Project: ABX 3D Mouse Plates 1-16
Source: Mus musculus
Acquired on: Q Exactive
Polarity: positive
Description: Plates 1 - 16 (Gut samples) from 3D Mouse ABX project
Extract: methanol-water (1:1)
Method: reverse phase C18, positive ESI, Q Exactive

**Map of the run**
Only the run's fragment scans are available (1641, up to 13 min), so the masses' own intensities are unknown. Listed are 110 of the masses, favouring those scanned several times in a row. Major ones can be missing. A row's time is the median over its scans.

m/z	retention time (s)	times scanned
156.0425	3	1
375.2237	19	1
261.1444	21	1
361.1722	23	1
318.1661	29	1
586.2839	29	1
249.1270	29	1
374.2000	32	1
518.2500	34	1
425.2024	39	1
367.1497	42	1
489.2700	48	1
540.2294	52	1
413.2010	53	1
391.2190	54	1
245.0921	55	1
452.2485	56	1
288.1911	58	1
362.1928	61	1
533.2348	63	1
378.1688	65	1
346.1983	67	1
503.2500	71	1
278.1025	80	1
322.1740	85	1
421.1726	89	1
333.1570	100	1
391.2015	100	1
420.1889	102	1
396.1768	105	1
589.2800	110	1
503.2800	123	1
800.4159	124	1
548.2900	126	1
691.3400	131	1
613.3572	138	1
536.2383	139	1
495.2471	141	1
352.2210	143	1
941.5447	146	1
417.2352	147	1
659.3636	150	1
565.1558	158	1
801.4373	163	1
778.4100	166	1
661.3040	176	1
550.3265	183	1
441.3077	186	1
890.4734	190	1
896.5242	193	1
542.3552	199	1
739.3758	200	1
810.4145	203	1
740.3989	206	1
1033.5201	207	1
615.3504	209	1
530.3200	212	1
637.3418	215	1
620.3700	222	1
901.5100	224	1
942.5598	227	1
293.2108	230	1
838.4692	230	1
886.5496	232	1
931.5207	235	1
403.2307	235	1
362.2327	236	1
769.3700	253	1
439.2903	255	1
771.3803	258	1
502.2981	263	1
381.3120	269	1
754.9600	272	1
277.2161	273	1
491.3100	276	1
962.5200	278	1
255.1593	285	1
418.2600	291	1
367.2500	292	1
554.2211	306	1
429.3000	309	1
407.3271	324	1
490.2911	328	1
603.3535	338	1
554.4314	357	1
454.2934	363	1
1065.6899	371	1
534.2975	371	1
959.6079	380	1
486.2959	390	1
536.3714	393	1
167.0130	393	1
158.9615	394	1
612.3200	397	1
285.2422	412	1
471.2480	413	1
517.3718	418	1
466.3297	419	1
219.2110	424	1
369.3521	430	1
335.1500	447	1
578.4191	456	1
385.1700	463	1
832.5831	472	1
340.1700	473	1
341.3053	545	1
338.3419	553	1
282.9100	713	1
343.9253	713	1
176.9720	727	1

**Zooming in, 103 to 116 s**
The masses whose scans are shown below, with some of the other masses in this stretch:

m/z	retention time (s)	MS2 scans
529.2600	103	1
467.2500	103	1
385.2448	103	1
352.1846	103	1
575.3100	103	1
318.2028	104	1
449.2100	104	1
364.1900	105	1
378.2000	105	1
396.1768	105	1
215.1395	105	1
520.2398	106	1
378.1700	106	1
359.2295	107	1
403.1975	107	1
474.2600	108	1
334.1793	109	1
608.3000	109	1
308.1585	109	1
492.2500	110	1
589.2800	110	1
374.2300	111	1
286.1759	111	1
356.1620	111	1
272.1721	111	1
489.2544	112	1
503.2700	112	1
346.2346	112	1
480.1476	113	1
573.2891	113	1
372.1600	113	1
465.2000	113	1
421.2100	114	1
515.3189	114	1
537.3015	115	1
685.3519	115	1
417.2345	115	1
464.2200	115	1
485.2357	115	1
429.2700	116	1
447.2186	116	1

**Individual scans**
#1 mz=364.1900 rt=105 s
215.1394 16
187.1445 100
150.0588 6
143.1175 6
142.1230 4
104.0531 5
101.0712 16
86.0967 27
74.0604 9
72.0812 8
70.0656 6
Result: Tentatively Ile-Thr-Met, CCC(C)C(N)C(=O)NC(C(=O)NC(CCSC)C(=O)O)C(C)O or a related isomer (C15H29N3O5S, [M+H]+).
Peak formulas, by exact mass: 215.1394 C10H19N2O3+ (loss of C5H11NO2S); 187.1445 C9H19N2O2+ (loss of C6H11NO3S); 150.0588 C5H12NO2S+; 143.1175 C7H15N2O+; 142.1230 C8H16NO+; 104.0531 C4H10NS+; 101.0712 C4H9N2O+; 86.0967 C5H12N+; 74.0604 C3H8NO+; 72.0812 C4H10N+; 70.0656 C4H8N+

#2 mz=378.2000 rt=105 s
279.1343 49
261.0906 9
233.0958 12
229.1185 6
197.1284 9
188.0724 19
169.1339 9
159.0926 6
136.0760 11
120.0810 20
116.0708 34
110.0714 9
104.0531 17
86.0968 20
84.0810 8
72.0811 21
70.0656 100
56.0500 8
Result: Ion formula probably C17H29N3NaO5+. This ion alone may not settle the call.
Peak formulas, by exact mass: 279.1343 C14H19N2O4+; 229.1185 C10H17N2O4+ (loss of C7H12NNaO); 197.1284 C10H17N2O2+ (loss of C7H12NNaO3); 169.1339 C9H17N2O+; 159.0926 C10H11N2+; 136.0760 C8H10NO+; 120.0810 C8H10N+; 116.0708 C5H10NO2+; 110.0714 C5H8N3+; 86.0968 C5H12N+; 84.0810 C5H10N+; 72.0811 C4H10N+; 70.0656 C4H8N+; 56.0500 C3H6N+

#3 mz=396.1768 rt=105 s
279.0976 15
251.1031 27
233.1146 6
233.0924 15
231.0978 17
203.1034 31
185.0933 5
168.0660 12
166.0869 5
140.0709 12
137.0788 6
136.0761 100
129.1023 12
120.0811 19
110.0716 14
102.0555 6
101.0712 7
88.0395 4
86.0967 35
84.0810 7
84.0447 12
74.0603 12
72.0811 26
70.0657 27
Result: Tentatively Thr-Glu-Phe, CC(O)C(N)C(=O)NC(CCC(=O)O)C(=O)NC(Cc1ccccc1)C(=O)O or a related isomer (C18H25N3O7, [M+H]+).
Peak formulas, by exact mass: 279.0976 C13H15N2O5+ (loss of C5H11NO2); 251.1031 C12H15N2O4+ (loss of C6H11NO3); 233.0924 C12H13N2O3+ (loss of C6H13NO4); 231.0978 C9H15N2O5+ (loss of C9H11NO2); 203.1034 C8H15N2O4+ (loss of C10H11NO3); 185.0933 C8H13N2O3+; 168.0660 C8H10NO3+; 166.0869 C9H12NO2+; 140.0709 C7H10NO2+; 136.0761 C8H10NO+; 129.1023 C6H13N2O+; 120.0811 C8H10N+; 110.0716 C5H8N3+; 102.0555 C4H8NO2+; 101.0712 C4H9N2O+; 88.0395 C3H6NO2+; 86.0967 C5H12N+; 84.0810 C5H10N+; 84.0447 C4H6NO+; 74.0603 C3H8NO+; 72.0811 C4H10N+; 70.0657 C4H8N+

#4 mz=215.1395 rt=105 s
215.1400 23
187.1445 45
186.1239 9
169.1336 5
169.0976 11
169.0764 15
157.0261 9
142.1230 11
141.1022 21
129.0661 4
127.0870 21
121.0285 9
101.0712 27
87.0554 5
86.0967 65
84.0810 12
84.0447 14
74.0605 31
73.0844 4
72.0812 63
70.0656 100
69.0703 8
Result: C10H19N2O3+; most likely C10H18N2O3 as [M+H]+. No structure assigned.
Possible structures for C10H18N2O3 [M+H]+ (probability): CC(C)CC1NC(=O)C(C(C)O)NC1=O 0.12; 3-butan-2-yl-6-(1-hydroxyethyl)piperazine-2,5-dione, CCC(C)C1NC(=O)C(C(C)O)NC1=O (in silico) 0.05; not listed 0.83
Peak formulas, by exact mass: 215.1400 precursor; 187.1445 C9H19N2O2+ (loss of CO); 169.1336 C9H17N2O+ (loss of CH2O2); 169.0976 C8H13N2O2+ (loss of C2H6O); 142.1230 C8H16NO+ (loss of C2H3NO2); 141.1022 C7H13N2O+ (loss of C3H6O2); 129.0661 C5H9N2O2+ (loss of C5H10O); 127.0870 C6H11N2O+ (loss of C4H8O2); 101.0712 C4H9N2O+ (loss of C6H10O2); 87.0554 C3H7N2O+ (loss of C7H12O2); 86.0967 C5H12N+ (loss of C5H7NO3); 84.0810 C5H10N+ (loss of C5H9NO3); 84.0447 C4H6NO+ (loss of C6H13NO2); 74.0605 C3H8NO+ (loss of C7H11NO2); 72.0812 C4H10N+ (loss of C6H9NO3); 70.0656 C4H8N+ (loss of C6H11NO3); 69.0703 C5H9+ (loss of C5H10N2O3)

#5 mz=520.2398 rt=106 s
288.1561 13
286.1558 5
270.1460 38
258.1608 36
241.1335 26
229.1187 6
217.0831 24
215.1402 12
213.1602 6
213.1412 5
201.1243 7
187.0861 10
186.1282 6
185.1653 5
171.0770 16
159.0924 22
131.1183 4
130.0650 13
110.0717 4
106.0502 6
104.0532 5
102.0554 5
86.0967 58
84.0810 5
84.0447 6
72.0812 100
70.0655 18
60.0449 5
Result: C24H34N5O8+; most likely C24H33N5O8 as [M+H]+. No structure assigned.
Peak formulas, by exact mass: 288.1561 C12H22N3O5+; 286.1558 C16H20N3O2+; 270.1460 C12H20N3O4+; 258.1608 C15H20N3O+; 241.1335 C15H17N2O+; 229.1187 C10H17N2O4+; 217.0831 C8H13N2O5+; 215.1402 C10H19N2O3+; 213.1602 C11H21N2O2+; 201.1243 C9H17N2O3+; 187.0861 C11H11N2O+; 186.1282 C13H16N+; 185.1653 C10H21N2O+; 171.0770 C7H11N2O3+; 159.0924 C10H11N2+; 131.1183 C6H15N2O+; 130.0650 C9H8N+; 110.0717 C5H8N3+; 106.0502 C3H8NO3+; 102.0554 C4H8NO2+; 86.0967 C5H12N+; 84.0810 C5H10N+; 84.0447 C4H6NO+; 72.0812 C4H10N+; 70.0655 C4H8N+; 60.0449 C2H6NO+

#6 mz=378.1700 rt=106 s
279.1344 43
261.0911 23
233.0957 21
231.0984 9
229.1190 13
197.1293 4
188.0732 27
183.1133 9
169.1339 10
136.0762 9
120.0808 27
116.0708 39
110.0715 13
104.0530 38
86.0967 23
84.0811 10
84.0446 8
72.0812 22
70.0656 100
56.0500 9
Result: C15H28N3O6S+; most likely C15H27N3O6S as [M+H]+. No structure assigned. This scan alone may not settle the call.
Possible structures for C15H27N3O6S [M+H]+ (probability): Ile-Asp-Met, CCC(C)C(N)C(=O)NC(CC(=O)O)C(=O)NC(CCSC)C(=O)O 0.06; Leu-Asp-Met, CSCCC(NC(=O)C(CC(=O)O)NC(=O)C(N)CC(C)C)C(=O)O 0.04; not listed 0.90
Peak formulas, by exact mass: 279.1344 C14H19N2O4+; 261.0911 C10H17N2O4S+ (loss of C5H11NO2); 233.0957 C9H17N2O3S+ (loss of C6H11NO3); 231.0984 C9H15N2O5+ (loss of C6H13NOS); 229.1190 C10H17N2O4+ (loss of C5H11NO2S); 197.1293 C10H17N2O2+ (loss of C5H11NO4S); 183.1133 C9H15N2O2+ (loss of C6H13NO4S); 169.1339 C9H17N2O+; 136.0762 C8H10NO+; 120.0808 C8H10N+; 116.0708 C5H10NO2+; 110.0715 C5H8N3+; 104.0530 C4H10NS+; 86.0967 C5H12N+; 84.0811 C5H10N+; 84.0446 C4H6NO+; 72.0812 C4H10N+; 70.0656 C4H8N+; 56.0500 C3H6N+

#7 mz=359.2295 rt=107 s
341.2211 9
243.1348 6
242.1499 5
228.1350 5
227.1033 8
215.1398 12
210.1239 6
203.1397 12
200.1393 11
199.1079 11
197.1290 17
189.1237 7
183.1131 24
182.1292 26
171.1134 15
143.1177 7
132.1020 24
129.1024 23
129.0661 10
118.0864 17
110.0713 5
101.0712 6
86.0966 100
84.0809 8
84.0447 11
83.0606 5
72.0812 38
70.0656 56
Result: Tentatively Gln-Val-Leu, CC(C)CC(NC(=O)C(NC(=O)C(N)CCC(N)=O)C(C)C)C(=O)O or a related isomer (C16H30N4O5, [M+H]+).
Possible structures for C16H30N4O5 [M+H]+ (probability): Gln-Val-Leu, CC(C)CC(NC(=O)C(NC(=O)C(N)CCC(N)=O)C(C)C)C(=O)O 0.17; Gln-Val-Ile, CCC(C)C(NC(=O)C(NC(=O)C(N)CCC(N)=O)C(C)C)C(=O)O 0.10; Gln-Leu-Val, CC(C)CC(NC(=O)C(N)CCC(N)=O)C(=O)NC(C(=O)O)C(C)C 0.05; not listed 0.68
Peak formulas, by exact mass: 243.1348 C11H19N2O4+ (loss of C5H12N2O); 242.1499 C11H20N3O3+ (loss of C5H11NO2); 228.1350 C10H18N3O3+ (loss of C6H13NO2); 227.1033 C10H15N2O4+ (loss of C6H16N2O); 215.1398 C10H19N2O3+ (loss of C6H12N2O2); 210.1239 C10H16N3O2+ (loss of C6H15NO3); 203.1397 C9H19N2O3+ (loss of C7H12N2O2); 200.1393 C9H18N3O2+ (loss of C7H13NO3); 199.1079 C9H15N2O3+ (loss of C7H16N2O2); 197.1290 C10H17N2O2+ (loss of C6H14N2O3); 189.1237 C8H17N2O3+ (loss of C8H14N2O2); 183.1131 C9H15N2O2+ (loss of C7H16N2O3); 182.1292 C9H16N3O+ (loss of C7H15NO4); 171.1134 C8H15N2O2+ (loss of C8H16N2O3); 143.1177 C7H15N2O+; 132.1020 C6H14NO2+; 129.1024 C6H13N2O+; 129.0661 C5H9N2O2+; 118.0864 C5H12NO2+; 110.0713 C5H8N3+; 101.0712 C4H9N2O+; 86.0966 C5H12N+; 84.0809 C5H10N+; 84.0447 C4H6NO+; 83.0606 C4H7N2+; 72.0812 C4H10N+; 70.0656 C4H8N+

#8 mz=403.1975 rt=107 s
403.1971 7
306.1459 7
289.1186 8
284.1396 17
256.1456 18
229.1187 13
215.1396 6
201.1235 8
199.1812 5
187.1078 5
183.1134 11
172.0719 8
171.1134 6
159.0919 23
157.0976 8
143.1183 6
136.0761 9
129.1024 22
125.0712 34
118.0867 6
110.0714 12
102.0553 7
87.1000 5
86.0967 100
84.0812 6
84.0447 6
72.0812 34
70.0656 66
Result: [M+H]+ of C20H26N4O5; probably CC(O)C(NC(=O)C(Cc1c[nH]c2ccccc12)NC(=O)C1CCCN1)C(=O)O or a near isomer.
Peak formulas, by exact mass: 403.1971 precursor; 306.1459 C15H20N3O4+ (loss of C5H7NO); 289.1186 C15H17N2O4+ (loss of C5H10N2O); 284.1396 C16H18N3O2+ (loss of C4H9NO3); 256.1456 C15H18N3O+ (loss of C5H9NO4); 229.1187 C10H17N2O4+ (loss of C10H10N2O); 215.1396 C10H19N2O3+ (loss of C10H8N2O2); 201.1235 C9H17N2O3+; 187.1078 C8H15N2O3+; 183.1134 C9H15N2O2+; 172.0719 C6H10N3O3+; 171.1134 C8H15N2O2+; 159.0919 C10H11N2+; 157.0976 C7H13N2O2+; 143.1183 C7H15N2O+; 136.0761 C8H10NO+; 129.1024 C6H13N2O+; 125.0712 C6H9N2O+; 118.0867 C5H12NO2+; 110.0714 C5H8N3+; 102.0553 C4H8NO2+; 86.0967 C5H12N+; 84.0812 C5H10N+; 84.0447 C4H6NO+; 72.0812 C4H10N+; 70.0656 C4H8N+

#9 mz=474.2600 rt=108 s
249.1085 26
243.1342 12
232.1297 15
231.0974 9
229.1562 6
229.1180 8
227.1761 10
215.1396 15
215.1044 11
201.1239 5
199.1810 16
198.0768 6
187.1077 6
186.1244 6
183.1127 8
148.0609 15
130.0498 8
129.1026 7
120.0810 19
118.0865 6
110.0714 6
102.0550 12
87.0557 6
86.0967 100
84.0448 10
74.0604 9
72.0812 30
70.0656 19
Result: Small ions: 148.0609 C5H10NO4+, 130.0498 C5H8NO3+, 129.1026 C6H13N2O+, 120.0810 C8H10N+, 118.0865 C5H12NO2+, 110.0714 C5H8N3+, 102.0550 C4H8NO2+, 87.0557 C3H7N2O+, 86.0967 C5H12N+, 84.0448 C4H6NO+, 74.0604 C3H8NO+, 72.0812 C4H10N+, 70.0656 C4H8N+. Often a marker: 120.0810 (phenylalanine immonium), 86.0967 (leucine or isoleucine immonium), 70.0656 (proline immonium); isomers are possible. Ranked ion formulas (unconfirmed): C25H36N3O6+ 0.46.

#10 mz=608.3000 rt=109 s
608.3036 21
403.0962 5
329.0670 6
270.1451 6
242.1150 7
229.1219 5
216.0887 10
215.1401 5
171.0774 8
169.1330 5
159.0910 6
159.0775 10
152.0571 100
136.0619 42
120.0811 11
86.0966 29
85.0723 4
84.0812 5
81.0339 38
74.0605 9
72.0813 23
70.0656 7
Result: Ion formula probably C25H43N7NaO9+. This ion alone may not settle the call.
Peak formulas, by exact mass: 608.3036 precursor; 229.1219 C15H17O2+; 216.0887 C10H10N5O+; 169.1330 C9H17N2O+; 159.0910 C10H11N2+; 152.0571 C5H6N5O+; 136.0619 C5H6N5+; 120.0811 C8H10N+; 86.0966 C5H12N+; 84.0812 C5H10N+; 81.0339 C5H5O+; 74.0605 C3H8NO+; 72.0813 C4H10N+; 70.0656 C4H8N+

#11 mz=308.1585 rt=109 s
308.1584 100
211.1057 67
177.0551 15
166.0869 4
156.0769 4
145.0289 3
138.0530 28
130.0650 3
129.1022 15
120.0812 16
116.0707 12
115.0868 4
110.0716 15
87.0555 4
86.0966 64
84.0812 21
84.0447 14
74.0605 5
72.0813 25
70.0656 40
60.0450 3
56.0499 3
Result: C13H23N3NaO4+; most likely C13H23N3O4 as [M+Na]+. No structure assigned.
Peak formulas, by exact mass: 308.1584 precursor; 211.1057 C8H16N2NaO3+ (loss of C5H7NO); 177.0551 C10H9O3+; 166.0869 C9H12NO2+ (loss of C4H11N2NaO2); 156.0769 C6H10N3O2+ (loss of C7H13NaO2); 145.0289 C9H5O2+; 138.0530 C5H9NNaO2+ (loss of C8H14N2O2); 130.0650 C9H8N+; 129.1022 C6H13N2O+ (loss of C7H10NNaO3); 120.0812 C8H10N+ (loss of C5H13N2NaO4); 116.0707 C5H10NO2+ (loss of C8H13N2NaO2); 115.0868 C5H11N2O+ (loss of C8H12NNaO3); 110.0716 C5H8N3+ (loss of C8H15NaO4); 87.0555 C3H7N2O+; 86.0966 C5H12N+; 84.0812 C5H10N+; 84.0447 C4H6NO+; 74.0605 C3H8NO+; 72.0813 C4H10N+; 70.0656 C4H8N+; 60.0450 C2H6NO+; 56.0499 C3H6N+

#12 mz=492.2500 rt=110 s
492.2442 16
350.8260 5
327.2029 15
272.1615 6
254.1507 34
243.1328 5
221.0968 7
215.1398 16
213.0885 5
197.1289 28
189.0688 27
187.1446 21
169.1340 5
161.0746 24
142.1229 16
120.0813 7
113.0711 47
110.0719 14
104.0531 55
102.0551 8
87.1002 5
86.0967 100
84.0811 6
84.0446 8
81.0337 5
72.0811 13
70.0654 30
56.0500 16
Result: Ion formula probably C20H38N5O7S+.
Peak formulas, by exact mass: 492.2442 precursor; 327.2029 C15H27N4O4+ (loss of C5H11NO3S); 272.1615 C12H22N3O4+; 254.1507 C12H20N3O3+; 215.1398 C10H19N2O3+; 197.1289 C10H17N2O2+; 189.0688 C7H13N2O2S+; 187.1446 C9H19N2O2+; 169.1340 C9H17N2O+; 161.0746 C6H13N2OS+; 142.1229 C8H16NO+; 120.0813 C8H10N+; 113.0711 C5H9N2O+; 110.0719 C5H8N3+; 104.0531 C4H10NS+; 102.0551 C4H8NO2+; 86.0967 C5H12N+; 84.0811 C5H10N+; 84.0446 C4H6NO+; 81.0337 C5H5O+; 72.0811 C4H10N+; 70.0654 C4H8N+; 56.0500 C3H6N+

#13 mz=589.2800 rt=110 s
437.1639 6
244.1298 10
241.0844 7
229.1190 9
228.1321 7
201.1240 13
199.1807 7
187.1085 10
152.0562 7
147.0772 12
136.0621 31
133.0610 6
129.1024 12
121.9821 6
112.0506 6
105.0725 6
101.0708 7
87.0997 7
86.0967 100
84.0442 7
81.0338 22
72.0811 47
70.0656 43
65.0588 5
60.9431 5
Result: Small ions: 147.0772 C5H11N2O3+, 136.0621 C5H6N5+, 129.1024 C6H13N2O+, 112.0506 C4H6N3O+, 101.0708 C4H9N2O+, 86.0967 C5H12N+, 84.0442 C4H6NO+, 81.0338 C5H5O+, 72.0811 C4H10N+, 70.0656 C4H8N+. Often a marker: 136.0621 (protonated adenine), 86.0967 (leucine or isoleucine immonium), 70.0656 (proline immonium); isomers are possible.

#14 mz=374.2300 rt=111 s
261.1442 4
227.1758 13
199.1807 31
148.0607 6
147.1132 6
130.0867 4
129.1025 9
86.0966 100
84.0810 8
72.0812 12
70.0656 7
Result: Tentatively Ile-Ile-Glu, CCC(C)C(N)C(=O)NC(C(=O)NC(CCC(=O)O)C(=O)O)C(C)CC or a related isomer (C17H31N3O6, [M+H]+).
Possible structures for C17H31N3O6 [M+H]+ (probability): Ile-Ile-Glu, CCC(C)C(N)C(=O)NC(C(=O)NC(CCC(=O)O)C(=O)O)C(C)CC 0.16; Leu-Leu-Glu, CC(C)CC(N)C(=O)NC(CC(C)C)C(=O)NC(CCC(=O)O)C(=O)O 0.10; Ile-Leu-Glu, CCC(C)C(N)C(=O)NC(CC(C)C)C(=O)NC(CCC(=O)O)C(=O)O 0.07; Leu-Ile-Glu, CCC(C)C(NC(=O)C(N)CC(C)C)C(=O)NC(CCC(=O)O)C(=O)O 0.05; not listed 0.62
Peak formulas, by exact mass: 261.1442 C11H21N2O5+ (loss of C6H11NO); 227.1758 C12H23N2O2+ (loss of C5H9NO4); 199.1807 C11H23N2O+ (loss of C6H9NO5); 148.0607 C5H10NO4+; 147.1132 C6H15N2O2+; 130.0867 C6H12NO2+; 129.1025 C6H13N2O+; 86.0966 C5H12N+; 84.0810 C5H10N+; 72.0812 C4H10N+; 70.0656 C4H8N+

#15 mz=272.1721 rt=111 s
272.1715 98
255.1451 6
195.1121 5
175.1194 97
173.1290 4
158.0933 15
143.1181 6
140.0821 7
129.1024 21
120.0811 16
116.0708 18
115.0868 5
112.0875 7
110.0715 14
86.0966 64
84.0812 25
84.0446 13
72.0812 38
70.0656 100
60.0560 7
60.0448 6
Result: Tentatively Prolylarginine, N=C(N)NCCCC(NC(=O)C1CCCN1)C(=O)O or a related isomer (C11H21N5O3, [M+H]+). This scan alone may not settle the call.
Possible structures for C11H21N5O3 [M+H]+ (probability): Prolylarginine, N=C(N)NCCCC(NC(=O)C1CCCN1)C(=O)O 0.45; not listed 0.55
Peak formulas, by exact mass: 272.1715 precursor; 255.1451 C11H19N4O3+ (loss of NH3); 175.1194 C6H15N4O2+ (loss of C5H7NO); 173.1290 C8H17N2O2+ (loss of C3H5N3O); 158.0933 C6H12N3O2+ (loss of C5H10N2O); 143.1181 C7H15N2O+ (loss of C4H7N3O2); 140.0821 C6H10N3O+ (loss of C5H12N2O2); 129.1024 C6H13N2O+ (loss of C5H9N3O2); 120.0811 C8H10N+ (loss of C3H12N4O3); 116.0708 C5H10NO2+ (loss of C6H12N4O); 115.0868 C5H11N2O+ (loss of C6H11N3O2); 112.0875 C5H10N3+ (loss of C6H12N2O3); 110.0715 C5H8N3+ (loss of C6H14N2O3); 86.0966 C5H12N+ (loss of C6H10N4O3); 84.0812 C5H10N+ (loss of C6H12N4O3); 84.0446 C4H6NO+ (loss of C7H16N4O2); 72.0812 C4H10N+; 70.0656 C4H8N+; 60.0448 C2H6NO+

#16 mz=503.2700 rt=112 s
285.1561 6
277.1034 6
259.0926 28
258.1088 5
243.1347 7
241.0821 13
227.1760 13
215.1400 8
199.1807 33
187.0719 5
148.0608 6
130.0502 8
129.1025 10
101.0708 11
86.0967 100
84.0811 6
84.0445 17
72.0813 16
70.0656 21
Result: Ion formula probably C22H39N4O9+.
Possible structures for C22H38N4O9 [M+H]+ (probability): CC(C)CC(N)C(=O)NC(CC(C)C)C(=O)NC(CCC(=O)O)C(=O)NC(CCC(=O)O)C(=O)O (in silico) 0.14; not listed 0.86
Peak formulas, by exact mass: 285.1561 C12H21N4O4+; 277.1034 C10H17N2O7+; 259.0926 C10H15N2O6+; 258.1088 C10H16N3O5+; 243.1347 C11H19N2O4+; 241.0821 C10H13N2O5+; 227.1760 C12H23N2O2+; 215.1400 C10H19N2O3+; 199.1807 C11H23N2O+; 187.0719 C7H11N2O4+; 148.0608 C5H10NO4+; 130.0502 C5H8NO3+; 129.1025 C6H13N2O+; 101.0708 C4H9N2O+; 86.0967 C5H12N+; 84.0811 C5H10N+; 84.0445 C4H6NO+; 72.0813 C4H10N+; 70.0656 C4H8N+

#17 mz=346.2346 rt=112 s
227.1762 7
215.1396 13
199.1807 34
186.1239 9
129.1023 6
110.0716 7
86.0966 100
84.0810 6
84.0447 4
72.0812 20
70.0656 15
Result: Tentatively Leu-Leu-Thr, CC(C)CC(N)C(=O)NC(CC(C)C)C(=O)NC(C(=O)O)C(C)O or a related isomer (C16H31N3O5, [M+H]+). Class: Polypeptides.
Peak formulas, by exact mass: 227.1762 C12H23N2O2+ (loss of C4H9NO3); 215.1396 C10H19N2O3+ (loss of C6H13NO2); 199.1807 C11H23N2O+ (loss of C5H9NO4); 186.1239 C8H16N3O2+ (loss of C8H16O3); 129.1023 C6H13N2O+; 110.0716 C5H8N3+; 86.0966 C5H12N+; 84.0810 C5H10N+; 84.0447 C4H6NO+; 72.0812 C4H10N+; 70.0656 C4H8N+

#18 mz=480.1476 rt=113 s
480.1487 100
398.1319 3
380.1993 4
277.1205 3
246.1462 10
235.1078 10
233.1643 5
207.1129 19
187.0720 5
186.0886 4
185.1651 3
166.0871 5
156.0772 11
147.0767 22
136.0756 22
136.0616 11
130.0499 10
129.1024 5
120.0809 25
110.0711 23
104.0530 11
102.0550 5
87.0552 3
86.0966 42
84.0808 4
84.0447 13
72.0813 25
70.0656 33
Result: Small ions: 166.0871 C9H12NO2+, 156.0772 C6H10N3O2+, 147.0767 C5H11N2O3+, 136.0756 C8H10NO+, 130.0499 C5H8NO3+, 129.1024 C6H13N2O+, 120.0809 C8H10N+, 110.0711 C5H8N3+, 102.0550 C4H8NO2+, 87.0552 C3H7N2O+, 86.0966 C5H12N+, 84.0808 C5H10N+, 84.0447 C4H6NO+, 72.0813 C4H10N+, 70.0656 C4H8N+. Often a marker: 136.0756 (tyrosine immonium), 120.0809 (phenylalanine immonium), 110.0711 (histidine immonium); isomers are possible.

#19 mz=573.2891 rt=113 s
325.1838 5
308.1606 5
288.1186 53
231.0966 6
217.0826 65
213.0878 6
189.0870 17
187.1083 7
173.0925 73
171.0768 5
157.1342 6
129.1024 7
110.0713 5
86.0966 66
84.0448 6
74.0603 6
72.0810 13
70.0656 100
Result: Ion formula probably C24H41N6O10+.
Peak formulas, by exact mass: 325.1838 C10H25N6O6+; 308.1606 C15H22N3O4+; 288.1186 C11H18N3O6+; 217.0826 C8H13N2O5+; 189.0870 C7H13N2O4+; 187.1083 C8H15N2O3+; 173.0925 C7H13N2O3+; 171.0768 C7H11N2O3+; 157.1342 C8H17N2O+; 129.1024 C6H13N2O+; 110.0713 C5H8N3+; 86.0966 C5H12N+; 84.0448 C4H6NO+; 74.0603 C3H8NO+; 72.0810 C4H10N+; 70.0656 C4H8N+

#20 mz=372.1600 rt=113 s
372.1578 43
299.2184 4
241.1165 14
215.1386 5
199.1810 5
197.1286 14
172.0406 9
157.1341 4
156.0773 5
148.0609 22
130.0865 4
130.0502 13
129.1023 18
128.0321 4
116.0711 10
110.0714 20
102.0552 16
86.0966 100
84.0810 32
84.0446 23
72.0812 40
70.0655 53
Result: Small ions: 156.0773 C6H10N3O2+, 148.0609 C5H10NO4+, 130.0502 C5H8NO3+, 129.1023 C6H13N2O+, 116.0711 C5H10NO2+, 110.0714 C5H8N3+, 102.0552 C4H8NO2+, 86.0966 C5H12N+, 84.0810 C5H10N+, 84.0446 C4H6NO+, 72.0812 C4H10N+, 70.0655 C4H8N+. Often a marker: 110.0714 (histidine immonium), 86.0966 (leucine or isoleucine immonium), 84.0810 (lysine or pipecolate immonium); isomers are possible.

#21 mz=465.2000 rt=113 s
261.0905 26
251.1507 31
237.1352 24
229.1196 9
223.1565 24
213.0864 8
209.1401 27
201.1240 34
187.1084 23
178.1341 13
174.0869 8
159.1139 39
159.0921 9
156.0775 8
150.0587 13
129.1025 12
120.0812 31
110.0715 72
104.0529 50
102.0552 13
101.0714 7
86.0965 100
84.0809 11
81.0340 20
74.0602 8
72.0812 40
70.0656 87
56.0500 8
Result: Ion formula probably C18H33N4O8S+. This scan alone may not settle the call.
Possible structures for C18H32N4O8S [M+H]+ (probability): CSCCC(NC(=O)C(CCC(=O)O)NC(=O)C(NC(=O)C(N)CO)C(C)C)C(=O)O (in silico) 0.11; not listed 0.89
Peak formulas, by exact mass: 261.0905 C10H17N2O4S+; 251.1507 C12H19N4O2+; 237.1352 C11H17N4O2+; 229.1196 C10H17N2O4+; 223.1565 C11H19N4O+; 213.0864 C9H13N2O4+; 209.1401 C10H17N4O+; 201.1240 C9H17N2O3+; 187.1084 C8H15N2O3+; 178.1341 C10H16N3+; 174.0869 C6H12N3O3+; 159.1139 C7H15N2O2+; 159.0921 C10H11N2+; 156.0775 C6H10N3O2+; 150.0587 C5H12NO2S+; 129.1025 C6H13N2O+; 120.0812 C8H10N+; 110.0715 C5H8N3+; 104.0529 C4H10NS+; 102.0552 C4H8NO2+; 101.0714 C4H9N2O+; 86.0965 C5H12N+; 84.0809 C5H10N+; 81.0340 C5H5O+; 74.0602 C3H8NO+; 72.0812 C4H10N+; 70.0656 C4H8N+; 56.0500 C3H6N+

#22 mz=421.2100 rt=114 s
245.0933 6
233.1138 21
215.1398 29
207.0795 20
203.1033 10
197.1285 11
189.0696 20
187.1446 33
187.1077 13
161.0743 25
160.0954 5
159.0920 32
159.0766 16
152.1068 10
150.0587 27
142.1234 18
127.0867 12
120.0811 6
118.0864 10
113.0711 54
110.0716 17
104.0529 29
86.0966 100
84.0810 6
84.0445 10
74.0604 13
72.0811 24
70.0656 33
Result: Ion formula probably C17H33N4O6S+.
Peak formulas, by exact mass: 233.1138 C9H17N2O5+ (loss of C8H16N2OS); 215.1398 C10H19N2O3+; 203.1033 C8H15N2O4+; 197.1285 C10H17N2O2+; 187.1446 C9H19N2O2+; 187.1077 C8H15N2O3+; 161.0743 C6H13N2OS+; 159.0920 C10H11N2+; 159.0766 C6H11N2O3+; 152.1068 C9H14NO+; 150.0587 C5H12NO2S+; 142.1234 C8H16NO+; 127.0867 C6H11N2O+; 120.0811 C8H10N+; 118.0864 C5H12NO2+; 113.0711 C5H9N2O+; 110.0716 C5H8N3+; 104.0529 C4H10NS+; 86.0966 C5H12N+; 84.0810 C5H10N+; 84.0445 C4H6NO+; 74.0604 C3H8NO+; 72.0811 C4H10N+; 70.0656 C4H8N+

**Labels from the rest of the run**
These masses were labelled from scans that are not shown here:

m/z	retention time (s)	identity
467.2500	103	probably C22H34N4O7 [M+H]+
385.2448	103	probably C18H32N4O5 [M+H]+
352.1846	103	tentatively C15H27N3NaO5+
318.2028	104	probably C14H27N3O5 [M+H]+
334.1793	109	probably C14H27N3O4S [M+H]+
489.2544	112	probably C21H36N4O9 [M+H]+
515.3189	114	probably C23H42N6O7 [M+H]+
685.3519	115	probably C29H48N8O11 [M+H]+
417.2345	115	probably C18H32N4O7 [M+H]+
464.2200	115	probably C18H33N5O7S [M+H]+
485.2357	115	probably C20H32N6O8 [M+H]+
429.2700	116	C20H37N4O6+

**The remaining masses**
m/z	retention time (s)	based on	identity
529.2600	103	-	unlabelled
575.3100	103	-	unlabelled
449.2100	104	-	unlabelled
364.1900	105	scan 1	tentatively Ile-Thr-Met or an isomer, C15H29N3O5S [M+H]+
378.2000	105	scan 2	tentatively C17H29N3NaO5+
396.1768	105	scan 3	tentatively Thr-Glu-Phe or an isomer, C18H25N3O7 [M+H]+
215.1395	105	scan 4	probably C10H18N2O3 [M+H]+
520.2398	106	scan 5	probably C24H33N5O8 [M+H]+
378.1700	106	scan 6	probably C15H27N3O6S [M+H]+
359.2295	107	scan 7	tentatively Gln-Val-Leu or an isomer, C16H30N4O5 [M+H]+
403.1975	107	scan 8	likely CC(O)C(NC(=O)C(Cc1c[nH]c2ccccc12)NC(=O)C1CCCN1)C(=O)O or an isomer, C20H26N4O5 [M+H]+
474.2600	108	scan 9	unlabelled
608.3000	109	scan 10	tentatively C25H43N7NaO9+
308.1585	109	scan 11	probably C13H23N3O4 [M+Na]+
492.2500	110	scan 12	tentatively C20H38N5O7S+
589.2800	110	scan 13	unlabelled
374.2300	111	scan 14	tentatively Ile-Ile-Glu or an isomer, C17H31N3O6 [M+H]+
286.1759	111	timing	probably [M+H]+ of the molecule that gives 308.1585 (C13H23N3O4)
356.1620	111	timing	probably [M+Na]+ of the molecule that gives 334.1793 (C14H27N3O4S)
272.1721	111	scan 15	tentatively Prolylarginine or an isomer, C11H21N5O3 [M+H]+
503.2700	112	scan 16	tentatively C22H39N4O9+
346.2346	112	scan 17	tentatively Leu-Leu-Thr or an isomer, C16H31N3O5 [M+H]+
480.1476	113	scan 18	unlabelled
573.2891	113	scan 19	tentatively C24H41N6O10+
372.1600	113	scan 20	unlabelled
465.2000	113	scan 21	tentatively C18H33N4O8S+
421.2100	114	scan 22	tentatively C17H33N4O6S+
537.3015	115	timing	probably [M+Na]+ of the molecule that gives 515.3189 (C23H42N6O7)
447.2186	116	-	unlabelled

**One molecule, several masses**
- At 109 s, 2 masses probably come from one molecule, C14H27N3O4S: 334.1793 [M+H]+ and 356.1620 [M+Na]+.
- At 109 s, 2 masses probably come from one molecule, C13H23N3O4: 308.1585 [M+Na]+ and 286.1759 [M+H]+.
- At 114 s, 2 masses probably come from one molecule, C23H42N6O7: 515.3189 [M+H]+ and 537.3015 [M+Na]+.